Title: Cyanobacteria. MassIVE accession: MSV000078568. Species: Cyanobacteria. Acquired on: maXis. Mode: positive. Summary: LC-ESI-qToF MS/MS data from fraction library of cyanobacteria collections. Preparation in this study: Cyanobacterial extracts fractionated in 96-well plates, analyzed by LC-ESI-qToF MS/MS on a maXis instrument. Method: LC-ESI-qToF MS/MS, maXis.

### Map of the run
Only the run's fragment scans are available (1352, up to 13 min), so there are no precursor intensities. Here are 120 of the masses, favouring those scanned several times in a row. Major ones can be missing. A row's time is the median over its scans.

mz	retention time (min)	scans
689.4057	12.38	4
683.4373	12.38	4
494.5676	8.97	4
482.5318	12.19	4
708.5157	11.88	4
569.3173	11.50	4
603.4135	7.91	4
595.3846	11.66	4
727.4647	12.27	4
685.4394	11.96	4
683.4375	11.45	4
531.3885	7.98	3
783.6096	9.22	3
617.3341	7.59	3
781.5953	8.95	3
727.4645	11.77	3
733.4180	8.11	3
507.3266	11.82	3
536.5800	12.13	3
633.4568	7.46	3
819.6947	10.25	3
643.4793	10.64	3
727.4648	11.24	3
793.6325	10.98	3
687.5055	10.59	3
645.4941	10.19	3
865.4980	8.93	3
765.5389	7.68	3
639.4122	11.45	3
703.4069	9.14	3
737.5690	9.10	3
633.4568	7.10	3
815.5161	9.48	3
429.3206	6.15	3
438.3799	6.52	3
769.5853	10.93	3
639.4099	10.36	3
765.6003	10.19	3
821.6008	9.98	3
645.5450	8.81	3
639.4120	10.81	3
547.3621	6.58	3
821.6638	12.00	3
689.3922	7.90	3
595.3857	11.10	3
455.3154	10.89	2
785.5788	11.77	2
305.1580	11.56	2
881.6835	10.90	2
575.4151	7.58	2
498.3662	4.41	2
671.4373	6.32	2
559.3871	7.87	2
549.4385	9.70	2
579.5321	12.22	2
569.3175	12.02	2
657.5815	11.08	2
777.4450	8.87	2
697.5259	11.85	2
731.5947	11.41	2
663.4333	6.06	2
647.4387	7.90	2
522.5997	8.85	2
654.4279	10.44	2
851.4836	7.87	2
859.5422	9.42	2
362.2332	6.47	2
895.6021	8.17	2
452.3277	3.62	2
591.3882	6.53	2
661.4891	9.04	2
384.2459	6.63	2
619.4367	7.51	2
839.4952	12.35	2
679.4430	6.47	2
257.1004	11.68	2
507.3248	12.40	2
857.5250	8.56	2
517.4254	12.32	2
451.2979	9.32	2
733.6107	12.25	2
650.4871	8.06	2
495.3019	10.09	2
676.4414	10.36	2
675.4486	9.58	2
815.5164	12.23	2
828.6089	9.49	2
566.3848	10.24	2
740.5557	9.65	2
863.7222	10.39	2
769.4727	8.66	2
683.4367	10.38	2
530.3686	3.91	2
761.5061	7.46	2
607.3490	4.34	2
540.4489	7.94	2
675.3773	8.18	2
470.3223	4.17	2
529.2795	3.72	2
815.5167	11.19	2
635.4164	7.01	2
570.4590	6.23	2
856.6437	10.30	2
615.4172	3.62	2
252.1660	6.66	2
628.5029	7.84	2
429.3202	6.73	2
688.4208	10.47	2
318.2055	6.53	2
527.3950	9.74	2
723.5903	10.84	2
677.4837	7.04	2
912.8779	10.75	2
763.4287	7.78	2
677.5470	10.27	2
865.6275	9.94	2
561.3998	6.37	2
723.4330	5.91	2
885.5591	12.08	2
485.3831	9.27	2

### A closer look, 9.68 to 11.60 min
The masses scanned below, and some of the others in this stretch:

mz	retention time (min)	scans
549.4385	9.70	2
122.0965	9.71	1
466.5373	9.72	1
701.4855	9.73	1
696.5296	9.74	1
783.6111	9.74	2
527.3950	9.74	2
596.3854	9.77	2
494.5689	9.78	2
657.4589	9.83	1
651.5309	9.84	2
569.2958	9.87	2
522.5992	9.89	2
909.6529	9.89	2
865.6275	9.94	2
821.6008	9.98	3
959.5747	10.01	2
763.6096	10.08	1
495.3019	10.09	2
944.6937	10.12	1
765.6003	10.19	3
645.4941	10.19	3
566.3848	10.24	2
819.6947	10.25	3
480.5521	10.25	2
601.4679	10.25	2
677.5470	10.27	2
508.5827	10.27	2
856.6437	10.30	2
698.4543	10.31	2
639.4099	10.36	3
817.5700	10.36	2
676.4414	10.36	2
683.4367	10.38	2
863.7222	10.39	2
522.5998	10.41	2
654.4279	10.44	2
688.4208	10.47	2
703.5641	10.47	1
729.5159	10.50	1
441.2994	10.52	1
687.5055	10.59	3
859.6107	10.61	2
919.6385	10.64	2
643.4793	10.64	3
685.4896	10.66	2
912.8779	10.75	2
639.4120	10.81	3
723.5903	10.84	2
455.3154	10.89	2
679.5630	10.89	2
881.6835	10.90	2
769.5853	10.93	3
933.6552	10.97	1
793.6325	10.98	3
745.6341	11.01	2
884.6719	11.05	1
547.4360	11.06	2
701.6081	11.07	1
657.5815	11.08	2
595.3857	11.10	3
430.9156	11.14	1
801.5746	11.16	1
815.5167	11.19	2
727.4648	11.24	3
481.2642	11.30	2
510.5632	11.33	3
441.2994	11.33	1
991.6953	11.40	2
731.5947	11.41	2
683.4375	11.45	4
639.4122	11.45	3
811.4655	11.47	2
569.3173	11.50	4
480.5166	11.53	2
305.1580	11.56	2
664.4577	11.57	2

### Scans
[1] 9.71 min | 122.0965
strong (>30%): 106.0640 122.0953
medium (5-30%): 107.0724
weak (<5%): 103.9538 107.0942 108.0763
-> [M+H]+ of C8H11N; best candidate, uncertain: N,N-Dimethylaniline, CN(C)c1ccccc1. Confidence 0.65.
Peak formulas, by exact mass: 122.0953 C8H12N+ precursor; 106.0640 C7H8N+ (CH4 lost)
Structure candidates for C8H11N [M+H]+, most likely first: 0.65 N,N-Dimethylaniline, CN(C)c1ccccc1; 0.35 not listed

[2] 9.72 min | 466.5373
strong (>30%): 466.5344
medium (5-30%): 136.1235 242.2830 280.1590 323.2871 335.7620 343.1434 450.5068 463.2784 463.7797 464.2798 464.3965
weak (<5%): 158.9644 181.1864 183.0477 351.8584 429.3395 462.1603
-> Tentative composition C32H68N+. A better scan would help confirm this.

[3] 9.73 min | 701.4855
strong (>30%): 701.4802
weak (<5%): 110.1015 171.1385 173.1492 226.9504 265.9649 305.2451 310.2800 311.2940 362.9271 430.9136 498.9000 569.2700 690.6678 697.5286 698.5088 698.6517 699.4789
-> Tentative composition C36H70NaO11+. Another ion of the same compound would help confirm this.

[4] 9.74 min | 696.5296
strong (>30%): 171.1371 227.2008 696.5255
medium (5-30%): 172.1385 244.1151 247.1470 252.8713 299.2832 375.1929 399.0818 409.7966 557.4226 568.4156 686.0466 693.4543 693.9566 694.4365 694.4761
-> Tentative composition C36H74NO11+. A better scan would help confirm this.

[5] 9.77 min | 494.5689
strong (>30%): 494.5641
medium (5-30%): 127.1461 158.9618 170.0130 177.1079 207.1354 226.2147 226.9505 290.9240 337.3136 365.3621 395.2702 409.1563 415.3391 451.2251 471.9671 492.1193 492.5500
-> Tentative composition C34H72N+. A better scan would help confirm this.

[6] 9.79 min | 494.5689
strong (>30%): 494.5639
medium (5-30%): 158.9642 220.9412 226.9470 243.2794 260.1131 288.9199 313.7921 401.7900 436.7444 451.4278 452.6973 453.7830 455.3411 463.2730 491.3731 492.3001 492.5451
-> Tentative composition C34H72N+. A better scan would help confirm this.

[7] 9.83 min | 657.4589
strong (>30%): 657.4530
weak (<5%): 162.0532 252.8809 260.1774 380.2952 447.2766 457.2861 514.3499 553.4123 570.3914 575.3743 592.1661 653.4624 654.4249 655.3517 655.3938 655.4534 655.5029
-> Tentative composition C34H66NaO10+. Another ion of the same compound would help confirm this.

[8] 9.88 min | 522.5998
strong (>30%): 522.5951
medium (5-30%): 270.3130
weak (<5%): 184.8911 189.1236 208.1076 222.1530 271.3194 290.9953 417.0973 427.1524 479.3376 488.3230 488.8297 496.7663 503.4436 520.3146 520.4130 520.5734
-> Tentative composition C36H76N+. A better scan would help confirm this.

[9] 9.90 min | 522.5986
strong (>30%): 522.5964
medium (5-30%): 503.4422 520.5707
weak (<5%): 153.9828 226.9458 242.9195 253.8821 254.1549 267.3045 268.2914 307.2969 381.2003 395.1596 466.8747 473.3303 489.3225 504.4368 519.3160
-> Tentative composition C36H76N+. A better scan would help confirm this.

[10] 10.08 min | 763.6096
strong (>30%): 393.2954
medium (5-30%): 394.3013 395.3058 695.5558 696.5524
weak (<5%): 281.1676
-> Tentative composition C44H84NaO8+. Confidence 0.78.

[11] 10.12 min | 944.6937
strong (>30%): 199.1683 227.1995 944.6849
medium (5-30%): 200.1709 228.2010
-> Ion C48H98NO16+, likely [M+NH4]+ of C48H94O16; structure open. Confidence 0.89. Likely class: Glycerolipids.
Peak formulas, by exact mass: 944.6849 C48H98NO16+ precursor; 227.1995 C14H27O2+; 199.1683 C12H23O2+
Structure candidates for C48H94O16 [M+NH4]+, most likely first: 0.22 CCCCCCCCCCCC(=O)OCCOCCOCCOCCOCCOCCOCCOCCOCCOCCOCCOCCOCCOC(=O)CCCCCCCCC (in silico); 0.78 not listed

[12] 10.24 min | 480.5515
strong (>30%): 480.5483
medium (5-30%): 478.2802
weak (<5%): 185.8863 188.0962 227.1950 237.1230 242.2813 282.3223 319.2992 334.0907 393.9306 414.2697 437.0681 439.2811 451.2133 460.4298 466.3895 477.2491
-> Tentative composition C33H70N+. A better scan would help confirm this.

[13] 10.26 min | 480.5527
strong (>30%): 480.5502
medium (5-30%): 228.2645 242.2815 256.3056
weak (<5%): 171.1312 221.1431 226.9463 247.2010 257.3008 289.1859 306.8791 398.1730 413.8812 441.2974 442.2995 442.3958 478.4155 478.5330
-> Tentative composition C33H70N+. A better scan would help confirm this.

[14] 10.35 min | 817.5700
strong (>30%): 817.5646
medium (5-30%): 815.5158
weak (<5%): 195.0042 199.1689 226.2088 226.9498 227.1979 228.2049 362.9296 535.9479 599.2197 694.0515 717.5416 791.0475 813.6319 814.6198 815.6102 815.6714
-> Tentative composition C42H82NaO13+. Another ion of the same compound would help confirm this.

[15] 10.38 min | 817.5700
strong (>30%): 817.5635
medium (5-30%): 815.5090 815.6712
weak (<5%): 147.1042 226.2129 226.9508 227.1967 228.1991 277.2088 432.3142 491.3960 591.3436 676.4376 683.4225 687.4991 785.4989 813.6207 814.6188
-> Tentative composition C42H82NaO13+. Another ion of the same compound would help confirm this.

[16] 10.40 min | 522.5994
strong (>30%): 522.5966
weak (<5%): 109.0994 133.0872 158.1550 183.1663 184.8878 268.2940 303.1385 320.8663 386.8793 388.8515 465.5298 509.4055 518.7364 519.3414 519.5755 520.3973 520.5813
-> Tentative composition C36H76N+. A better scan would help confirm this.

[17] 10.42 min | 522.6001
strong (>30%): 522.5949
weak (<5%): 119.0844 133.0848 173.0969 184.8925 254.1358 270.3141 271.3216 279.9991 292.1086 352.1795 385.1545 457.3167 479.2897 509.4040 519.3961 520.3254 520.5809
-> Tentative composition C36H76N+. A better scan would help confirm this.

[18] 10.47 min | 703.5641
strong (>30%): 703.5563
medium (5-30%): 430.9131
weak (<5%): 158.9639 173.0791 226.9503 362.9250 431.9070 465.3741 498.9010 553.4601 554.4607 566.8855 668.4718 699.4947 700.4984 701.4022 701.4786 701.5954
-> Tentative composition C42H80KO5+. Another ion of the same compound would help confirm this.

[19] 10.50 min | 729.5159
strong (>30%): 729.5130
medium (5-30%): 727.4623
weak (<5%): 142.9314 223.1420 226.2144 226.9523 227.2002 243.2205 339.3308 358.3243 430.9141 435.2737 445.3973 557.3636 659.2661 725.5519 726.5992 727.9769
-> Tentative composition C38H74NaO11+. Another ion of the same compound would help confirm this.

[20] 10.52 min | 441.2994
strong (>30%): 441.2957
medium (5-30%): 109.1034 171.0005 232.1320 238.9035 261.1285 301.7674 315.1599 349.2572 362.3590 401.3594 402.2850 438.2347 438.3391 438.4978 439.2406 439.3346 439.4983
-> Tentative composition C26H42NaO4+. A better scan would help confirm this.

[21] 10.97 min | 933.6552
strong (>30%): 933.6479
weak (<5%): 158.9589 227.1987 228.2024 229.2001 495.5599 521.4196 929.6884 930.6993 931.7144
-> Tentatively CCCCCCCCCCCC(=O)OCCOCCOCCOCCOCCOCCOCCOCCOCCOCCOCCOCCOC(=O)CCCCCCCCCCC or a related isomer (C48H94O15, [M+Na]+).

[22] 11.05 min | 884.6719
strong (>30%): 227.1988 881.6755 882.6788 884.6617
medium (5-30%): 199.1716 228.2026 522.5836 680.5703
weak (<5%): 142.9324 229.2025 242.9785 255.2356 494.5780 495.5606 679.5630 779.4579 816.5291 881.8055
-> Tentative composition C46H94NO14+. A better scan would help confirm this.

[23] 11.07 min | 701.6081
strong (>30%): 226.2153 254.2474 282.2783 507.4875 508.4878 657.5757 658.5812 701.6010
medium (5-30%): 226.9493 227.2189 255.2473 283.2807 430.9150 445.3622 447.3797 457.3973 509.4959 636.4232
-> Tentative composition C43H82NaO5+. Another ion of the same compound would help confirm this.

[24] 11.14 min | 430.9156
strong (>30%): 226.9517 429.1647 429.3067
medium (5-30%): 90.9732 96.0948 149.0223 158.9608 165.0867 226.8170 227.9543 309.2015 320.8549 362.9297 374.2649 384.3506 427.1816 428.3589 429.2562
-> Likely salt cluster ion. A better scan would help confirm this. Confidence 0.72.

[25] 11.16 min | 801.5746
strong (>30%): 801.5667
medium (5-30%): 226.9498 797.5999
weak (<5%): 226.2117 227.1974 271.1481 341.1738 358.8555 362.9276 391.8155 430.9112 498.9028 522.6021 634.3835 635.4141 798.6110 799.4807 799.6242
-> Tentative composition C42H82NaO12+. Another ion of the same compound would help confirm this.

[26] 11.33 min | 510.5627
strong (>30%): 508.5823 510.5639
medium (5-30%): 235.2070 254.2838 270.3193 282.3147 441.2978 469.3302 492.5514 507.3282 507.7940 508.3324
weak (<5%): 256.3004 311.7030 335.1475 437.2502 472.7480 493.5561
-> Tentative composition C34H72NO+. A better scan would help confirm this.

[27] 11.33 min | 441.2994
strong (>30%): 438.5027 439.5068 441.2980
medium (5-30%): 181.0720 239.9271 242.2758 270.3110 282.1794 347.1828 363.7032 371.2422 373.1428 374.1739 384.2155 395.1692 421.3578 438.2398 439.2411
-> Tentative composition C26H42NaO4+. A better scan would help confirm this. Some main peaks are unassigned, so the spectrum may be mixed.

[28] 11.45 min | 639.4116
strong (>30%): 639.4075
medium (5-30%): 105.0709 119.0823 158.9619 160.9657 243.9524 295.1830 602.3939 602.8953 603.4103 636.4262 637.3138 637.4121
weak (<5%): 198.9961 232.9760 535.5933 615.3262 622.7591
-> Tentative composition C33H60NaO10+. A better scan would help confirm this.

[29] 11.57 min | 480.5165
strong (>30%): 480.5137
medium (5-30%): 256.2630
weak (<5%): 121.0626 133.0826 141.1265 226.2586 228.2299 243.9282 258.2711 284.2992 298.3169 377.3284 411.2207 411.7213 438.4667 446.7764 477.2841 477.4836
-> Tentative composition C32H66NO+. A better scan would help confirm this.

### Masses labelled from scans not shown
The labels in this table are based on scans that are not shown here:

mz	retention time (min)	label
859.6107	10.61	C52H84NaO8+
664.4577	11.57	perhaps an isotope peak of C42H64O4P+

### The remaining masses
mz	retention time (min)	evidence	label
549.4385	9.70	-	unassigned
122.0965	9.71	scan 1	tentatively N,N-Dimethylaniline, C8H11N [M+H]+, usually a lab contaminant
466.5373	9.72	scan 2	tentatively C32H68N+
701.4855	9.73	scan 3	tentatively C36H70NaO11+
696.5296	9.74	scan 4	tentatively C36H74NO11+
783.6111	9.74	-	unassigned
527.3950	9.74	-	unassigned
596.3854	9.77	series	probably an ethoxylated polymer, one of a series 44.026 Da apart in neutral mass
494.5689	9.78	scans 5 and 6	tentatively C34H72N+
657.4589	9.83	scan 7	tentatively C34H66NaO10+
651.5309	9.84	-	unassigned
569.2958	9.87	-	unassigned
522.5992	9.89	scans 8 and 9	tentatively C36H76N+
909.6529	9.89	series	probably an ethoxylated polymer, one of a series 44.026 Da apart in neutral mass
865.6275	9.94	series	probably an ethoxylated polymer, one of a series 44.026 Da apart in neutral mass
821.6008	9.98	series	probably an ethoxylated polymer, one of a series 44.026 Da apart in neutral mass
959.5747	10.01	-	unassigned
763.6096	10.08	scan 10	tentatively C44H84NaO8+
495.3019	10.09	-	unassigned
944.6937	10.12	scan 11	probably C48H94O16 [M+NH4]+
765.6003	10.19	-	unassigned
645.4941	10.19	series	probably an ethoxylated polymer, one of a series 44.026 Da apart in neutral mass
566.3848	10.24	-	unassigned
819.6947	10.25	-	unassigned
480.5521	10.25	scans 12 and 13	tentatively C33H70N+
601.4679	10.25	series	probably an ethoxylated polymer, one of a series 44.026 Da apart in neutral mass
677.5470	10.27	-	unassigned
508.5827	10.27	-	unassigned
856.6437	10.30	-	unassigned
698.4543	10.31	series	probably an ethoxylated polymer, one of a series 44.026 Da apart in neutral mass
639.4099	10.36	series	probably an ethoxylated polymer, one of a series 44.026 Da apart in neutral mass
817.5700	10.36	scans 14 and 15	tentatively C42H82NaO13+
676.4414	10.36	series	probably an ethoxylated polymer, one of a series 44.026 Da apart in neutral mass
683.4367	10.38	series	probably an ethoxylated polymer, one of a series 44.026 Da apart in neutral mass
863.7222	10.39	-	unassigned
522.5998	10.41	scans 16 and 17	tentatively C36H76N+
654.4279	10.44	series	probably an ethoxylated polymer, one of a series 44.026 Da apart in neutral mass
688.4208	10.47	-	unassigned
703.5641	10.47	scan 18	tentatively C42H80KO5+
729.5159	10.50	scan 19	tentatively C38H74NaO11+
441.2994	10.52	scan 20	tentatively C26H42NaO4+
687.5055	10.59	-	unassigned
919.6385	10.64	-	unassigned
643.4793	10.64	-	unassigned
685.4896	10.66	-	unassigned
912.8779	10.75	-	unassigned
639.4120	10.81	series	probably an ethoxylated polymer, one of a series 44.026 Da apart in neutral mass
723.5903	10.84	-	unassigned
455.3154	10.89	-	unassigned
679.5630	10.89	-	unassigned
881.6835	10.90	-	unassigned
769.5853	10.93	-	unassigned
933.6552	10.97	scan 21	tentatively CCCCCCCCCCCC(=O)OCCOCCOCCOCCOCCOCCOCCOCCOCCOCCOCCOCCOC(=O)CCCCCCCCCCC or an isomer, C48H94O15 [M+Na]+, usually a lab contaminant
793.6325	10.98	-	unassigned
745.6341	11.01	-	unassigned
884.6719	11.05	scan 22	tentatively C46H94NO14+
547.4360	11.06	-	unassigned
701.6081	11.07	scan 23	tentatively C43H82NaO5+
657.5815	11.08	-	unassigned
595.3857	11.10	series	probably an ethoxylated polymer, one of a series 44.026 Da apart in neutral mass
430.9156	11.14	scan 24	probably a salt cluster ion
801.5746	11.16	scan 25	tentatively C42H82NaO12+
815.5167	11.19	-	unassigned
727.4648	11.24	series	probably an ethoxylated polymer, one of a series 44.026 Da apart in neutral mass
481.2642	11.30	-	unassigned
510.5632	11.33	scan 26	tentatively C34H72NO+
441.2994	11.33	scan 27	tentatively C26H42NaO4+ (the spectrum may be mixed)
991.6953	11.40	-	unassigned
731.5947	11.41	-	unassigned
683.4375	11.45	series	probably an ethoxylated polymer, one of a series 44.026 Da apart in neutral mass
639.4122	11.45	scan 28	tentatively C33H60NaO10+, in a PEG-type series, so probably a contaminant
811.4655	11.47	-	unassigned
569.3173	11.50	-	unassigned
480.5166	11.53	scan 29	tentatively C32H66NO+
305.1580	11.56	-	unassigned